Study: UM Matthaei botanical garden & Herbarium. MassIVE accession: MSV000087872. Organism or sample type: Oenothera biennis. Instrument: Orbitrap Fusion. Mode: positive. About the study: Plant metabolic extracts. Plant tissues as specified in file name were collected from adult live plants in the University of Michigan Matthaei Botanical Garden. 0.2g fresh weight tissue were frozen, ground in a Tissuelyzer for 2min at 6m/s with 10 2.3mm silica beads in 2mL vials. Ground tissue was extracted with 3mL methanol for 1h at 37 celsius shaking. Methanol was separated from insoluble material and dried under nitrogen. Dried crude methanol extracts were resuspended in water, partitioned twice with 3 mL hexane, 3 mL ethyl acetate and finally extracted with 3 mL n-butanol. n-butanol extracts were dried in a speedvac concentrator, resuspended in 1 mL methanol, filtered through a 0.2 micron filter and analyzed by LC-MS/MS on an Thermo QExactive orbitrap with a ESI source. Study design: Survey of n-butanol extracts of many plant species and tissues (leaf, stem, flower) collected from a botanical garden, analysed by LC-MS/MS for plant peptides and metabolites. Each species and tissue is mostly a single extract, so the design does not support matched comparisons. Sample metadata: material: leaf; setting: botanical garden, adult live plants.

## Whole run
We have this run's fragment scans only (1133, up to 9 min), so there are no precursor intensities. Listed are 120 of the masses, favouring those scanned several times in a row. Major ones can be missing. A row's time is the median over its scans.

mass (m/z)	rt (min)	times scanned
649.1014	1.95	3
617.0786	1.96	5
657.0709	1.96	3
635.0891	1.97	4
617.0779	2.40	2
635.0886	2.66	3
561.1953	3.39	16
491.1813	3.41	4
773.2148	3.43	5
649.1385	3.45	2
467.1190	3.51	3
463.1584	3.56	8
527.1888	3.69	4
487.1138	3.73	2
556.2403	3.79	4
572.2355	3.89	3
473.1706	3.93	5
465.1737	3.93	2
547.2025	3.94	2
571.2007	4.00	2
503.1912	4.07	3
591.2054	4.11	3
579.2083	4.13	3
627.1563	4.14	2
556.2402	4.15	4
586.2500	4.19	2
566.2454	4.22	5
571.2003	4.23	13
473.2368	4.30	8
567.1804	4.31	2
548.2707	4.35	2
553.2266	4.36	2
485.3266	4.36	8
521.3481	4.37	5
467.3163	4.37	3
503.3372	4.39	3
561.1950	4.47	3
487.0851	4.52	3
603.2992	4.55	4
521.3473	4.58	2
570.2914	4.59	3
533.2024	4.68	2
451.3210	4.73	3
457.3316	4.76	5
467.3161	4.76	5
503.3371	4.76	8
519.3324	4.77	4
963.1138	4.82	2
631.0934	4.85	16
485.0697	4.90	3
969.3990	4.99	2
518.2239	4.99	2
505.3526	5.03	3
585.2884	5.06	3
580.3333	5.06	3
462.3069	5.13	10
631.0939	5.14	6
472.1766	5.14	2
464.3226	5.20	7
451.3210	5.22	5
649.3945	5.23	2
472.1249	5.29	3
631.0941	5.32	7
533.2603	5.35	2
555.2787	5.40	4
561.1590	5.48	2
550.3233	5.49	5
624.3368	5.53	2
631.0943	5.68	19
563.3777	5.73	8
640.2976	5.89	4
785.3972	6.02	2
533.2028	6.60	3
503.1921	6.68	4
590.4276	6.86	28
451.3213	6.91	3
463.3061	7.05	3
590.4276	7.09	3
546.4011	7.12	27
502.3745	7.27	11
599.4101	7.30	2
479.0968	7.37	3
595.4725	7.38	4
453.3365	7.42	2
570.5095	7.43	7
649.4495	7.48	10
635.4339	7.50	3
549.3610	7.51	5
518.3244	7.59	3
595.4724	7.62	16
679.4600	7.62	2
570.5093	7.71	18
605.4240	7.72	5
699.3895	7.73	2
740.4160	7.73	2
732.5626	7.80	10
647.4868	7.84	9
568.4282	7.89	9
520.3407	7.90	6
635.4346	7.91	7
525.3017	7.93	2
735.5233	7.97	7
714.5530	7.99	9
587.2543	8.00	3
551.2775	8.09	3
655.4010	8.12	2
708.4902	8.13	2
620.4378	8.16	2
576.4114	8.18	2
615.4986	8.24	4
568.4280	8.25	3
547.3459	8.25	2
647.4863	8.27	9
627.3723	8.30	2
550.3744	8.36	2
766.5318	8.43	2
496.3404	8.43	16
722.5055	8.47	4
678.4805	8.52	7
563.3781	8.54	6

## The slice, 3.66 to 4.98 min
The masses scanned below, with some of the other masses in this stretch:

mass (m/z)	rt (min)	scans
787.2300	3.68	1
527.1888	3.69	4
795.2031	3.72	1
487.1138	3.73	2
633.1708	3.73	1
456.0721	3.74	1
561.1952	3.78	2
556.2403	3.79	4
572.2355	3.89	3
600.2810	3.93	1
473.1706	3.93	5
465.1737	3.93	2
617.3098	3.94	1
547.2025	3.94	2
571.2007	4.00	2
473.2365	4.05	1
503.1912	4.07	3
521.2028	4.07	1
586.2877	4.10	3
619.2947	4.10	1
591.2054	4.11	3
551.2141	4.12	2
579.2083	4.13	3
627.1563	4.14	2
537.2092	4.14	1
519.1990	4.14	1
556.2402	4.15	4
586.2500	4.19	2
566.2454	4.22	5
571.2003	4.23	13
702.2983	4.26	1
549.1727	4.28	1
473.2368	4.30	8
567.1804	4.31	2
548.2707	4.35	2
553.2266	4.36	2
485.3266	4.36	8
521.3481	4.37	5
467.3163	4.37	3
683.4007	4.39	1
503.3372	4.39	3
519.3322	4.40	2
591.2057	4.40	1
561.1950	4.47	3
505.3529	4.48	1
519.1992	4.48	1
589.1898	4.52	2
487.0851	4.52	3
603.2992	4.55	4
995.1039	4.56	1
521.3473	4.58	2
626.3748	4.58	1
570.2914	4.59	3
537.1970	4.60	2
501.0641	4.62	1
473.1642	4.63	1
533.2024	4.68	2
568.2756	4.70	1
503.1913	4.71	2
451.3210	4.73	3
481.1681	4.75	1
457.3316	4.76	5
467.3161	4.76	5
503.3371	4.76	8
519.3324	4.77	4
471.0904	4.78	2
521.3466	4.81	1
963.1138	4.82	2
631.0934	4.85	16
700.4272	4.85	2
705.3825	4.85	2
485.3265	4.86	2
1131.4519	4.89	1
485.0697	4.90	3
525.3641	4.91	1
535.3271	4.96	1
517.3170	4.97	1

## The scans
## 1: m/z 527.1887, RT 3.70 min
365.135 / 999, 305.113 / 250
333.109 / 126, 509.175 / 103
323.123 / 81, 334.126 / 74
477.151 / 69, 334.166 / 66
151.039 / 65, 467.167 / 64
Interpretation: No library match. No formula scored well. Losses from the precursor: C6H10O5 to 365.135. By mass alone: 151.039 C8H7O3+.

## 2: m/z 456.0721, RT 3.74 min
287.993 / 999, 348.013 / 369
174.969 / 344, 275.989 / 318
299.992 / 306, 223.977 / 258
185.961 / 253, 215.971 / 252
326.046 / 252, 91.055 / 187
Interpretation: Reads as inorganic or metal-containing ion. Estimated probability 0.80.

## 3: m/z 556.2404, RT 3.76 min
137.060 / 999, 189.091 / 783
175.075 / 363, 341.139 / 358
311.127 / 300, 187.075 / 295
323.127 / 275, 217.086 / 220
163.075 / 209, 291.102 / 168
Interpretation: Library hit: COc1cc(C(O)C2COC(c3ccc(OC4OC(CO)C(O)C(O)C4O)c(OC)c3)C2CO)ccc1O; C26H34O12; [M+NH4]+. No standard was run, so an isomer is possible. Belongs to Lignans, neolignans and related compounds / Lignan glycosides.
Assigned peaks: m/z 291.102 C19H15O3+; m/z 217.086 C13H13O3+; m/z 189.091 C12H13O2+; m/z 187.075 C12H11O2+; m/z 175.075 C11H11O2+; m/z 163.075 C10H11O2+; m/z 137.060 C8H9O2+

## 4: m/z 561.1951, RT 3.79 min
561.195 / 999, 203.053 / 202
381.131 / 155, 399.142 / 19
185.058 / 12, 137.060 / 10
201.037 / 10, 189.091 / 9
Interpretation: Appears at about the same time as scan 3, and the two masses fit one molecule, C26H34O12, as [M+NH4]+ there and [M+Na]+ here. Without that clue: [M+Na]+ of C26H34O12; probably Tanegoside (Not validated), COc1cc(C2OCC(C(OC3OC(CO)C(O)C(O)C3O)c3ccc(O)c(OC)c3)C2CO)ccc1O or a near isomer. Estimated probability 0.83. Class: Lignan glycosides.
Possible structures for C26H34O12 [M+Na]+ (probability): 0.18 Tanegoside (Not validated), COc1cc(C2OCC(C(OC3OC(CO)C(O)C(O)C3O)c3ccc(O)c(OC)c3)C2CO)ccc1O; 0.82 not listed
Assigned peaks: m/z 561.195 C26H34NaO12+ (precursor); m/z 399.142 C20H24NaO7+; m/z 381.131 C20H22NaO6+; m/z 203.053 C6H12NaO6+; m/z 201.037 C6H10NaO6+; m/z 185.058 C10H10NaO2+; m/z 137.060 C8H9O2+

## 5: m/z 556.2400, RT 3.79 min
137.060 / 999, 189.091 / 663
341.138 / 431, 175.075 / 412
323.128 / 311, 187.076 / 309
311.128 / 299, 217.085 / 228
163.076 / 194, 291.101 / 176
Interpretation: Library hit: c1c(C2OCC(C(O)c3ccc(O)c(OC)c3)C2CO)ccc(OC2OC(CO)C(O)C(O)C2O)c1OC; C26H34O12; [M+NH4]+. Isomers are not excluded. Compound class: Lignans, neolignans and related compounds > Lignan glycosides.
Assigned peaks: m/z 189.091 C12H13O2+; m/z 187.076 C12H11O2+; m/z 175.075 C11H11O2+; m/z 163.076 C10H11O2+; m/z 137.060 C8H9O2+

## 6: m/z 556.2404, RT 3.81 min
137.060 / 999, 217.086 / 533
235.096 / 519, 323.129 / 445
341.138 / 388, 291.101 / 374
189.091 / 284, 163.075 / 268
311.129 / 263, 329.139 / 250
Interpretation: Tentatively COc1cc(C2OCC(C(O)c3ccc(OC4OC(CO)C(O)C(O)C4O)c(OC)c3)C2CO)ccc1O or a related isomer (C26H34O12, [M+NH4]+). Estimated probability 0.51. Class: Lignan glycosides.
Assigned peaks: m/z 329.139 C19H21O5+; m/z 217.086 C13H13O3+; m/z 189.091 C12H13O2+; m/z 163.075 C10H11O2+; m/z 137.060 C8H9O2+

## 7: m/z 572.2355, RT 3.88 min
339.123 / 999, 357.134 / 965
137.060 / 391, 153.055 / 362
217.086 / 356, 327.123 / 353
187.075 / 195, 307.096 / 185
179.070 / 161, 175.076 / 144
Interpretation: Ion C26H38NO13+, likely [M+NH4]+ of C26H34O13; structure open. Much of the strong signal is not assigned to this ion.

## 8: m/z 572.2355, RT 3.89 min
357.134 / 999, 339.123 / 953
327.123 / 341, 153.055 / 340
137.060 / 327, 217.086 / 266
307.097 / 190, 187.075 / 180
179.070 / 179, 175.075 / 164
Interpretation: Ion C26H38NO13+, likely [M+NH4]+ of C26H34O13; structure open. Much of the strong signal is not assigned to this ion.

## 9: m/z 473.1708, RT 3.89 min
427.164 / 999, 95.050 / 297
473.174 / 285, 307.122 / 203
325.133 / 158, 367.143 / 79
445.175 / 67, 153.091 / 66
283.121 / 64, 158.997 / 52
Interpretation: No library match. No formula scored well. By mass alone: 95.050 C6H7O+.

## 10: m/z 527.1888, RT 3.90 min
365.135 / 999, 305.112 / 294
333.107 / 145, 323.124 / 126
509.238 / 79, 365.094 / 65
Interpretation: Best ion formula, uncertain: C26H32NaO10+. This ion alone may not settle the call.

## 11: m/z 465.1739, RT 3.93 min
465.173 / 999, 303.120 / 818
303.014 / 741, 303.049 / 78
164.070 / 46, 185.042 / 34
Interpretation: Ion C21H30NaO10+, likely [M+Na]+ of C21H30O10; structure open. Estimated probability 0.98.
Assigned peaks: m/z 465.173 C21H30NaO10+ (precursor); m/z 303.120 C15H20NaO5+; m/z 303.049 C13H12NaO7+; m/z 185.042 C6H10NaO5+

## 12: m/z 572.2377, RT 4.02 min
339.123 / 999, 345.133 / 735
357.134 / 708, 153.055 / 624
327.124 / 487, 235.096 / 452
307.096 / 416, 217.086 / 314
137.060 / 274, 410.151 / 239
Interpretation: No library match. No formula scored well. By mass alone: 153.055 C8H9O3+, 137.060 C8H9O2+.

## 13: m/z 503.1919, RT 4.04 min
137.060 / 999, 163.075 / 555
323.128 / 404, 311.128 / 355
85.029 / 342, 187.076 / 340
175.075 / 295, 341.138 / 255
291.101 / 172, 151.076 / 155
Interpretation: Composition C26H31O10+; not identified further. Estimated probability 1.00.
Assigned peaks: m/z 323.128 C20H19O4+; m/z 187.076 C12H11O2+; m/z 175.075 C11H11O2+; m/z 163.075 C10H11O2+; m/z 151.076 C9H11O2+; m/z 137.060 C8H9O2+; m/z 85.029 C4H5O2+

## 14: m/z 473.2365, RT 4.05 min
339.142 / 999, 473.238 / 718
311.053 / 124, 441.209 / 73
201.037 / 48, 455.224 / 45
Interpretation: Ion C21H38NaO10+, likely [M+Na]+ of C21H38O10; structure open. Estimated probability 0.94.
Assigned peaks: m/z 473.238 C21H38NaO10+ (precursor); m/z 339.142 C15H24NaO7+; m/z 201.037 C6H10NaO6+

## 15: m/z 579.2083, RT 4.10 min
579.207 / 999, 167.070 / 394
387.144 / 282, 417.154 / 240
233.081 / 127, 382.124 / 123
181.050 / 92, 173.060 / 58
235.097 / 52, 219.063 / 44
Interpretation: Composition C28H35O13+; not identified further. Estimated probability 1.00. Class: Lignan glycosides.
Possible structures for C28H36O14 [M+H-H2O]+ (probability): 0.15 COc1cc(C2OCC3(OC4OC(CO)C(O)C(O)C4O)C(c4cc(OC)c(O)c(OC)c4)OCC23)cc(OC)c1O; 0.85 not listed
Assigned peaks: m/z 579.207 C28H35O13+ (precursor); m/z 235.097 C13H15O4+; m/z 233.081 C13H13O4+; m/z 181.050 C9H9O4+; m/z 173.060 C11H9O2+; m/z 167.070 C9H11O3+

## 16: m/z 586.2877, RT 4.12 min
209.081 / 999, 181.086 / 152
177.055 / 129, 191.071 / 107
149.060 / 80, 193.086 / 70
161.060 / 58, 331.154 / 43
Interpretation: Ion C28H44NO12+, likely [M+NH4]+ of C28H40O12; structure open. Estimated probability 0.94.
Assigned peaks: m/z 209.081 C11H13O4+; m/z 193.086 C11H13O3+; m/z 191.071 C11H11O3+; m/z 181.086 C10H13O3+; m/z 177.055 C10H9O3+; m/z 161.060 C10H9O2+; m/z 149.060 C9H9O2+

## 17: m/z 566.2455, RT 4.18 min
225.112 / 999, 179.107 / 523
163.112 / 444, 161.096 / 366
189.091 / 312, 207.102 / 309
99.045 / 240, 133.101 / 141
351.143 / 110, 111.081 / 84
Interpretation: Ion C24H40NO14+, likely [M+NH4]+ of C24H36O14; structure open. Estimated probability 0.98.
Assigned peaks: m/z 225.112 C12H17O4+; m/z 207.102 C12H15O3+; m/z 189.091 C12H13O2+; m/z 179.107 C11H15O2+; m/z 163.112 C11H15O+; m/z 161.096 C11H13O+; m/z 133.101 C10H13+; m/z 111.081 C7H11O+; m/z 99.045 C5H7O2+

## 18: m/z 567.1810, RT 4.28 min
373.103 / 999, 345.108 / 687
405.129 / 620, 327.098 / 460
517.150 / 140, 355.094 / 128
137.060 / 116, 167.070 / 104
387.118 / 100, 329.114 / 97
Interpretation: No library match. No formula scored well. Losses from the precursor: C6H10O5 to 405.129, C6H12O6 to 387.118.

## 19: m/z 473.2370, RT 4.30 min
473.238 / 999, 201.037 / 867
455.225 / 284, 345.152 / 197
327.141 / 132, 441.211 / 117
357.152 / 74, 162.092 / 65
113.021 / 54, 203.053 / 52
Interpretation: Ion C21H38NaO10+, likely [M+Na]+ of C21H38O10; structure open. Estimated probability 0.96.
Assigned peaks: m/z 473.238 C21H38NaO10+ (precursor); m/z 455.225 C21H36NaO9+ loss of H2O; m/z 441.211 C20H34NaO9+ loss of CH4O; m/z 357.152 C15H26NaO8+; m/z 345.152 C14H26NaO8+; m/z 203.053 C6H12NaO6+; m/z 201.037 C6H10NaO6+; m/z 113.021 C3H6NaO3+

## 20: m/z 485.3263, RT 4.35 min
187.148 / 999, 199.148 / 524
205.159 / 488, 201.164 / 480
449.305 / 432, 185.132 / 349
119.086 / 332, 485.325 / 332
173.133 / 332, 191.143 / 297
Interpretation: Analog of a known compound (C=C(C)C1CCC2(C(=O)O)CCC3(C)C(CCC4C5(C)CCC(=O)C(C)(C)C5C(O)CC43C)C12); mass difference +13.9793, +O -H2. Ion C30H45O5+, neutral C30H44O5. The formula is firmer than the structure.
Assigned peaks: m/z 485.325 C30H45O5+ (precursor); m/z 449.305 C30H41O3+ loss of 2 H2O; m/z 205.159 C14H21O+; m/z 201.164 C15H21+; m/z 199.148 C15H19+; m/z 191.143 C13H19O+; m/z 187.148 C14H19+; m/z 185.132 C14H17+; m/z 173.133 C13H17+; m/z 119.086 C9H11+

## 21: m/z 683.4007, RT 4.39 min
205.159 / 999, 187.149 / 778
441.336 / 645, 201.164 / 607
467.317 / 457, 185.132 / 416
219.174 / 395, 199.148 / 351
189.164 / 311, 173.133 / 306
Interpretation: Ion C36H59O12+, likely [M+H]+ of C36H58O12; structure open. Estimated probability 0.99.
Assigned peaks: m/z 219.174 C15H23O+; m/z 205.159 C14H21O+; m/z 201.164 C15H21+; m/z 199.148 C15H19+; m/z 189.164 C14H21+; m/z 187.149 C14H19+; m/z 185.132 C14H17+; m/z 173.133 C13H17+

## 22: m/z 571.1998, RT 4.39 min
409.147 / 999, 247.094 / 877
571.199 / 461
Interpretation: This mass peaks at the same time as that of scan 17, and together they fit one molecule, C24H36O14, as [M+NH4]+ there and [M+Na]+ here. That would make the ion C24H36NaO14+.
Possible structures for C24H36O14 [M+Na]+ (probability): 0.25 CCCCCc1cc(OC2OC(CO)C(O)C(O)C2O)cc(OC2OC(CO)C(O)C(O)C2O)c1C(=O)O; 0.75 not listed
Assigned peaks: m/z 571.199 C24H36NaO14+ (precursor); m/z 409.147 C18H26NaO9+; m/z 247.094 C12H16NaO4+

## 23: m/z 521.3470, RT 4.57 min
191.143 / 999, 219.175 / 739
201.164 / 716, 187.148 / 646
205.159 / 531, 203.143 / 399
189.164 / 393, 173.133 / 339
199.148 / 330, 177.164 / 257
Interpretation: Ion C30H49O7+, likely [M+H]+ of C30H48O7; structure open. Estimated probability 0.91.
Assigned peaks: m/z 219.175 C15H23O+; m/z 205.159 C14H21O+; m/z 203.143 C14H19O+; m/z 201.164 C15H21+; m/z 199.148 C15H19+; m/z 191.143 C13H19O+; m/z 189.164 C14H21+; m/z 187.148 C14H19+; m/z 177.164 C13H21+; m/z 173.133 C13H17+

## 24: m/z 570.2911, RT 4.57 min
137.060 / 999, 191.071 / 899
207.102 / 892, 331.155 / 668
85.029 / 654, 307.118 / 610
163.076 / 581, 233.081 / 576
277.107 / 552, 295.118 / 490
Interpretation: Ion C28H44NO11+, likely [M+NH4]+ of C28H40O11; structure open. Estimated probability 0.90.
Assigned peaks: m/z 331.155 C19H23O5+; m/z 307.118 C16H19O6+; m/z 295.118 C15H19O6+; m/z 277.107 C15H17O5+; m/z 233.081 C13H13O4+; m/z 207.102 C12H15O3+; m/z 191.071 C11H11O3+; m/z 163.076 C10H11O2+; m/z 137.060 C8H9O2+; m/z 85.029 C4H5O2+

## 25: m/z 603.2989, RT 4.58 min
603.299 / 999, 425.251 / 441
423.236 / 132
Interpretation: Ion C27H48NaO13+, likely [M+Na]+ of C27H48O13; structure open. Estimated probability 0.98.
Possible structures for C27H48O13 [M+Na]+ (probability): 0.13 C=CC(C)(CCC=C(C)CCC(OC1OC(CO)C(O)C(O)C1O)C(C)(C)O)OC1OC(CO)C(O)C(O)C1O (in silico); 0.05 C=CC(C)(CCC=C(C)CCC(O)C(C)(C)OC1OC(CO)C(O)C(O)C1O)OC1OC(CO)C(O)C(O)C1O (in silico); 0.82 not listed
Assigned peaks: m/z 603.299 C27H48NaO13+ (precursor); m/z 425.251 C21H38NaO7+; m/z 423.236 C21H36NaO7+

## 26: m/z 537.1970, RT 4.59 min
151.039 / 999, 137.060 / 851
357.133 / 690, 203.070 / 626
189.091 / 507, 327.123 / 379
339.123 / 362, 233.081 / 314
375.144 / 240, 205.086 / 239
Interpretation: Ion C26H33O12+, likely [M+H]+ of C26H32O12; structure open. Estimated probability 0.99. Class: Lignan glycosides.
Possible structures for C26H32O12 [M+H]+ (probability): 0.22 1-Hydroxypinoresinol 1-O-glucoside, COc1cc(C2OCC3(OC4OC(CO)C(O)C(O)C4O)C(c4ccc(O)c(OC)c4)OCC23)ccc1O; 0.07 COc1cc(C2OCC(C(=O)c3ccc(OC4OC(CO)C(O)C(O)C4O)c(OC)c3)C2CO)ccc1O; 0.71 not listed
Assigned peaks: m/z 375.144 C20H23O7+; m/z 357.133 C20H21O6+; m/z 339.123 C20H19O5+; m/z 327.123 C19H19O5+; m/z 233.081 C13H13O4+; m/z 205.086 C12H13O3+; m/z 203.070 C12H11O3+; m/z 189.091 C12H13O2+; m/z 151.039 C8H7O3+; m/z 137.060 C8H9O2+

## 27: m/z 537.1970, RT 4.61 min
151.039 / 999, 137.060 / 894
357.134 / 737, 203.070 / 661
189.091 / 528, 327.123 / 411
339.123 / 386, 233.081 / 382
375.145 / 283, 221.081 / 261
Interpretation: Ion C26H33O12+, likely [M+H]+ of C26H32O12; structure open. Estimated probability 0.99. Class: Lignan glycosides.
Possible structures for C26H32O12 [M+H]+ (probability): 0.22 1-Hydroxypinoresinol 1-O-glucoside, COc1cc(C2OCC3(OC4OC(CO)C(O)C(O)C4O)C(c4ccc(O)c(OC)c4)OCC23)ccc1O; 0.07 COc1cc(C2OCC(C(=O)c3ccc(OC4OC(CO)C(O)C(O)C4O)c(OC)c3)C2CO)ccc1O; 0.71 not listed
Assigned peaks: m/z 375.145 C20H23O7+; m/z 357.134 C20H21O6+; m/z 327.123 C19H19O5+; m/z 233.081 C13H13O4+; m/z 221.081 C12H13O4+; m/z 203.070 C12H11O3+; m/z 189.091 C12H13O2+; m/z 151.039 C8H7O3+; m/z 137.060 C8H9O2+

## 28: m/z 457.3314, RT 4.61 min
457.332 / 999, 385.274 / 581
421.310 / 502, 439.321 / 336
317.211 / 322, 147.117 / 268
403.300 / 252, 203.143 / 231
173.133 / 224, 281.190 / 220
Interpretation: Composition C29H45O4+; not identified further. Estimated probability 0.99.
Assigned peaks: m/z 457.332 C29H45O4+ (precursor); m/z 317.211 C20H29O3+; m/z 281.190 C20H25O+; m/z 203.143 C14H19O+; m/z 173.133 C13H17+; m/z 147.117 C11H15+

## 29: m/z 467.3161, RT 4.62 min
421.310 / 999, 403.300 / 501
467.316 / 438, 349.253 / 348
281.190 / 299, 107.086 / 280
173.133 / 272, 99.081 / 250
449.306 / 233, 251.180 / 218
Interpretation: Composition C30H43O4+; not identified further. Estimated probability 1.00.
Assigned peaks: m/z 467.316 C30H43O4+ (precursor); m/z 449.306 C30H41O3+ loss of H2O; m/z 421.310 C29H41O2+ loss of CH2O2; m/z 403.300 C29H39O+ loss of CH2O2 + H2O; m/z 281.190 C20H25O+; m/z 251.180 C19H23+; m/z 173.133 C13H17+; m/z 107.086 C8H11+; m/z 99.081 C6H11O+

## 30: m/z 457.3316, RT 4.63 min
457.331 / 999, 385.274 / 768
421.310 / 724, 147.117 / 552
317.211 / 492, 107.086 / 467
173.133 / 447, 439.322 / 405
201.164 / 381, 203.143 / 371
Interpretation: Composition C29H45O4+; not identified further. Estimated probability 0.99.
Assigned peaks: m/z 457.331 C29H45O4+ (precursor); m/z 439.322 C29H43O3+ loss of H2O; m/z 385.274 C25H37O3+ loss of C4H8O; m/z 203.143 C14H19O+; m/z 201.164 C15H21+; m/z 173.133 C13H17+; m/z 147.117 C11H15+; m/z 107.086 C8H11+

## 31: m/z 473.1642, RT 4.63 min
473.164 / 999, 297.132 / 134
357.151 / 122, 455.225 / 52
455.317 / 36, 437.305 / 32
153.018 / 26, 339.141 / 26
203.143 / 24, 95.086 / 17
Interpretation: Composition C19H30NaO12+; not identified further. This ion alone may not settle the call.

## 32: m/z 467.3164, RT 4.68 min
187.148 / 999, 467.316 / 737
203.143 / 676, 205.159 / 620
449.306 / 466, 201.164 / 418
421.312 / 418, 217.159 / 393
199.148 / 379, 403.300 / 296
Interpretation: Composition C30H43O4+; not identified further. Estimated probability 0.99.
Assigned peaks: m/z 467.316 C30H43O4+ (precursor); m/z 449.306 C30H41O3+ loss of H2O; m/z 421.312 C29H41O2+ loss of CH2O2; m/z 403.300 C29H39O+ loss of CH2O2 + H2O; m/z 217.159 C15H21O+; m/z 205.159 C14H21O+; m/z 203.143 C14H19O+; m/z 201.164 C15H21+; m/z 199.148 C15H19+; m/z 187.148 C14H19+

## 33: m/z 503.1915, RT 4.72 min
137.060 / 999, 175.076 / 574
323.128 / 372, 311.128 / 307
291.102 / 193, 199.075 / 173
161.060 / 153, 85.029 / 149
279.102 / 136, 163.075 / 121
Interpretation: Composition C26H31O10+; not identified further. Estimated probability 1.00.
Assigned peaks: m/z 323.128 C20H19O4+; m/z 311.128 C19H19O4+; m/z 291.102 C19H15O3+; m/z 199.075 C13H11O2+; m/z 175.076 C11H11O2+; m/z 163.075 C10H11O2+; m/z 161.060 C10H9O2+; m/z 137.060 C8H9O2+; m/z 85.029 C4H5O2+

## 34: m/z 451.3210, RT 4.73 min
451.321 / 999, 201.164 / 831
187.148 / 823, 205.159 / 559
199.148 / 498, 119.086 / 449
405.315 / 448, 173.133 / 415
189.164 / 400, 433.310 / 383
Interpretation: Composition C30H43O3+; not identified further. Estimated probability 1.00. Class: Prenol lipids.
Assigned peaks: m/z 451.321 C30H43O3+ (precursor); m/z 433.310 C30H41O2+ loss of H2O; m/z 205.159 C14H21O+; m/z 201.164 C15H21+; m/z 199.148 C15H19+; m/z 189.164 C14H21+; m/z 187.148 C14H19+; m/z 173.133 C13H17+; m/z 119.086 C9H11+

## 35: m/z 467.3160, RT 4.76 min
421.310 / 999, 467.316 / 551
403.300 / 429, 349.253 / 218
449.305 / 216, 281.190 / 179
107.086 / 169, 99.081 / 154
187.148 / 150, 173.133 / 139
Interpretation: Composition C30H43O4+; not identified further. Estimated probability 1.00.
Assigned peaks: m/z 467.316 C30H43O4+ (precursor); m/z 449.305 C30H41O3+ loss of H2O; m/z 403.300 C29H39O+ loss of CH2O2 + H2O; m/z 281.190 C20H25O+; m/z 187.148 C14H19+; m/z 173.133 C13H17+; m/z 107.086 C8H11+; m/z 99.081 C6H11O+

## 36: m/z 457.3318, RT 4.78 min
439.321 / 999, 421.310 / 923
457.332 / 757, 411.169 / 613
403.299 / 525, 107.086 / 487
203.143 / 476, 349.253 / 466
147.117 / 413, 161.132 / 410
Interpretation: Composition C29H45O4+; not identified further. Estimated probability 0.99.
Assigned peaks: m/z 457.332 C29H45O4+ (precursor); m/z 439.321 C29H43O3+ loss of H2O; m/z 421.310 C29H41O2+ loss of 2 H2O; m/z 203.143 C14H19O+; m/z 161.132 C12H17+; m/z 147.117 C11H15+; m/z 107.086 C8H11+

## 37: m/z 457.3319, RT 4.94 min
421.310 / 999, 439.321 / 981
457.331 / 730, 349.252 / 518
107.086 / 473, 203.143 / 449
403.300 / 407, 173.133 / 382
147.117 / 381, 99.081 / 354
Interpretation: Composition C29H45O4+; not identified further. Estimated probability 0.99.
Assigned peaks: m/z 457.331 C29H45O4+ (precursor); m/z 439.321 C29H43O3+ loss of H2O; m/z 421.310 C29H41O2+ loss of 2 H2O; m/z 403.300 C29H39O+ loss of 3 H2O; m/z 203.143 C14H19O+; m/z 173.133 C13H17+; m/z 147.117 C11H15+; m/z 107.086 C8H11+; m/z 99.081 C6H11O+

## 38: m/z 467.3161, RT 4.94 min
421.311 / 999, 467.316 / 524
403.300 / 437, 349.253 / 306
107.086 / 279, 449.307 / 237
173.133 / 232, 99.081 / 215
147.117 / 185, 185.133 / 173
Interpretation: Composition C30H43O4+; not identified further. Estimated probability 1.00.
Assigned peaks: m/z 467.316 C30H43O4+ (precursor); m/z 449.307 C30H41O3+ loss of H2O; m/z 421.311 C29H41O2+ loss of CH2O2; m/z 349.253 C25H33O+; m/z 185.133 C14H17+; m/z 173.133 C13H17+; m/z 147.117 C11H15+; m/z 107.086 C8H11+; m/z 99.081 C6H11O+

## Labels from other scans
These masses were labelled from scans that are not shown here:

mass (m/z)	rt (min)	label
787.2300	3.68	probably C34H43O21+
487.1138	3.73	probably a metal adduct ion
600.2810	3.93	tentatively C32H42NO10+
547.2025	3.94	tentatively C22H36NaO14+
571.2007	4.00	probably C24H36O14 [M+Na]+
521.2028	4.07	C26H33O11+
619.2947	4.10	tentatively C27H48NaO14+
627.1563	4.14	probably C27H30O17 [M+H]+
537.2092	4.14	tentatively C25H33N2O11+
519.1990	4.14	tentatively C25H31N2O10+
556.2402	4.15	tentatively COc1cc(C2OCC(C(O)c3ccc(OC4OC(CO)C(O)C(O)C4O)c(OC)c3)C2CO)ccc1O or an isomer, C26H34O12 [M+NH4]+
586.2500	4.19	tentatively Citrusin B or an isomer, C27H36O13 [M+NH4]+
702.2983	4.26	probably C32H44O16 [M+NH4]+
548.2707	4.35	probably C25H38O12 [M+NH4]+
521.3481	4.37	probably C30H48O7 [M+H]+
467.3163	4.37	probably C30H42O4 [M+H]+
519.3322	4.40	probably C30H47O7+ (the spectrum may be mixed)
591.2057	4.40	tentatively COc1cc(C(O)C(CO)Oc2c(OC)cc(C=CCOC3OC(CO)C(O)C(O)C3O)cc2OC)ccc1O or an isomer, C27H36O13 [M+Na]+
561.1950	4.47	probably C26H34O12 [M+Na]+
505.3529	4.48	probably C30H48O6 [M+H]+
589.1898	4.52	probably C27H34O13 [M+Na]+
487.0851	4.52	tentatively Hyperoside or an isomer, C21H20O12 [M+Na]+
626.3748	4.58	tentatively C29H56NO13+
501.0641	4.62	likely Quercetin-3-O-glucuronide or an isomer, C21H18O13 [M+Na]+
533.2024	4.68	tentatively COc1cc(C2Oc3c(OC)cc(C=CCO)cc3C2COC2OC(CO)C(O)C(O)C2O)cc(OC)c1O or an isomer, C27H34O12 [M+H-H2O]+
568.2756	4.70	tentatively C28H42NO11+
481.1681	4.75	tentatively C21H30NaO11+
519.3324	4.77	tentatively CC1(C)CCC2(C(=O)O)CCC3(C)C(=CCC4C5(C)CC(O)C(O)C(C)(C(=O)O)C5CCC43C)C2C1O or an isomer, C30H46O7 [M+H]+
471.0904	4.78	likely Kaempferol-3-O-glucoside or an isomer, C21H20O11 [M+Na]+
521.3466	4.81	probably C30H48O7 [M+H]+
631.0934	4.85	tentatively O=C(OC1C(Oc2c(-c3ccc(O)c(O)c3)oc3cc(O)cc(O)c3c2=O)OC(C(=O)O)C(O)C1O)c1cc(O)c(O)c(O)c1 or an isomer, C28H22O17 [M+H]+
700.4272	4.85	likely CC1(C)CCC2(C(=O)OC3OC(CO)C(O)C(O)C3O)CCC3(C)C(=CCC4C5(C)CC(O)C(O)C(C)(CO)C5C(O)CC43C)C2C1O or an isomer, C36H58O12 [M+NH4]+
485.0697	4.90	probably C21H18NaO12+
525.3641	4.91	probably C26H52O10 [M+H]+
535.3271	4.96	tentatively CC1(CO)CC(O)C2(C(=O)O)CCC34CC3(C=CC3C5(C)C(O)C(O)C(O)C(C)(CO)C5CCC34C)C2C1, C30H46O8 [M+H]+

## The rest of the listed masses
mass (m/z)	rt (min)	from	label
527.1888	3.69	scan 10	tentatively C26H32NaO10+
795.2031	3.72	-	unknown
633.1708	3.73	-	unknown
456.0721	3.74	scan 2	probably an inorganic or metal-containing ion
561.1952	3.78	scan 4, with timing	likely Tanegoside (Not validated) or an isomer, C26H34O12 [M+Na]+, though it may just be [M+Na]+ of the molecule that gives 556.2403 (C26H34O12)
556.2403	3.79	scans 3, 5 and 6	putatively COc1cc(C(O)C2COC(c3ccc(OC4OC(CO)C(O)C(O)C4O)c(OC)c3)C2CO)ccc1O or an isomer, C26H34O12 [M+NH4]+
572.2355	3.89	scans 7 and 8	probably C26H34O13 [M+NH4]+ (the spectrum may be mixed)
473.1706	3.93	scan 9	unknown
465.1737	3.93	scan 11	probably C21H30O10 [M+Na]+
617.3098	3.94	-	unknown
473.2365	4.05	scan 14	probably C21H38O10 [M+Na]+
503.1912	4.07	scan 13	C26H31O10+
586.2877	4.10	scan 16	probably C28H40O12 [M+NH4]+
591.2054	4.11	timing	probably [M+Na]+ of the molecule that gives 586.2500 (tentatively Citrusin B or an isomer)
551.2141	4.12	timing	probably [M+H-H2O]+ of the molecule that gives 586.2500 (tentatively Citrusin B or an isomer)
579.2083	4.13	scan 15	C28H35O13+
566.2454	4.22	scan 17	probably C24H36O14 [M+NH4]+
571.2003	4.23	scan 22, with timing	probably [M+Na]+ of the molecule that gives 566.2454 (C24H36O14)
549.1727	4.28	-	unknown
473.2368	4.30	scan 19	probably C21H38O10 [M+Na]+
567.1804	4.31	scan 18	unknown
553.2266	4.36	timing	probably [M+Na]+ of the molecule that gives 548.2707 (C25H38O12)
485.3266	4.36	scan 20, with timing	probably [M+H-2H2O]+ of the molecule that gives 521.3481 (C30H48O7)
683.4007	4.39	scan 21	probably C36H58O12 [M+H]+
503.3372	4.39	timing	probably [M+H-H2O]+ of the molecule that gives 521.3481 (C30H48O7)
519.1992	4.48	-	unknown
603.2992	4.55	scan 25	probably C27H48O13 [M+Na]+
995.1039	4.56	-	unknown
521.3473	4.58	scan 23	probably C30H48O7 [M+H]+
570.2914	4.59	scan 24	probably C28H40O11 [M+NH4]+
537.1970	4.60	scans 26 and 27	probably C26H32O12 [M+H]+
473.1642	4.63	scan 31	probably C19H30NaO12+
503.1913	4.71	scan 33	C26H31O10+
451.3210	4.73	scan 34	C30H43O3+
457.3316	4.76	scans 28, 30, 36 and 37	C29H45O4+
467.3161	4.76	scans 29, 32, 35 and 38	C30H43O4+
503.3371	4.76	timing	probably [M+H-H2O]+ of the molecule that gives 521.3466 (C30H48O7)
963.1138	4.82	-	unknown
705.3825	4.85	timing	probably [M+Na]+ of the molecule that gives 700.4272 (C36H58O12)
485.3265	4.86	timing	probably [M+H-2H2O]+ of the molecule that gives 521.3466 (C30H48O7)
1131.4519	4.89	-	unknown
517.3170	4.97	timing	probably [M+H-H2O]+ of the molecule that gives 535.3271 (C30H46O8)

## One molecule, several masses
- At 4.19 min, 3 masses probably come from one molecule, tentatively Citrusin B or an isomer (C27H36O13): 586.2500 [M+NH4]+, 591.2054 [M+Na]+ and 551.2141 [M+H-H2O]+.
- At 4.22 min, 2 masses probably come from one molecule, C24H36O14: 566.2454 [M+NH4]+ and 571.2003 [M+Na]+.
- At 4.35 min, 2 masses probably come from one molecule, C25H38O12: 548.2707 [M+NH4]+ and 553.2266 [M+Na]+.
- At 4.37 min, 3 masses probably come from one molecule, C30H48O7: 521.3481 [M+H]+, 503.3372 [M+H-H2O]+ and 485.3266 [M+H-2H2O]+.
- At 4.81 min, 3 masses probably come from one molecule, C30H48O7: 521.3466 [M+H]+, 503.3371 [M+H-H2O]+ and 485.3265 [M+H-2H2O]+.
- At 4.85 min, 2 masses probably come from one molecule, likely CC1(C)CCC2(C(=O)OC3OC(CO)C(O)C(O)C3O)CCC3(C)C(=CCC4C5(C)CC(O)C(O)C(C)(CO)C5C(O)CC43C)C2C1O or an isomer (C36H58O12): 700.4272 [M+NH4]+ and 705.3825 [M+Na]+.
- At 4.96 min, 2 masses probably come from one molecule, tentatively CC1(CO)CC(O)C2(C(=O)O)CCC34CC3(C=CC3C5(C)C(O)C(O)C(O)C(C)(CO)C5CCC34C)C2C1 (C30H46O8): 535.3271 [M+H]+ and 517.3170 [M+H-H2O]+.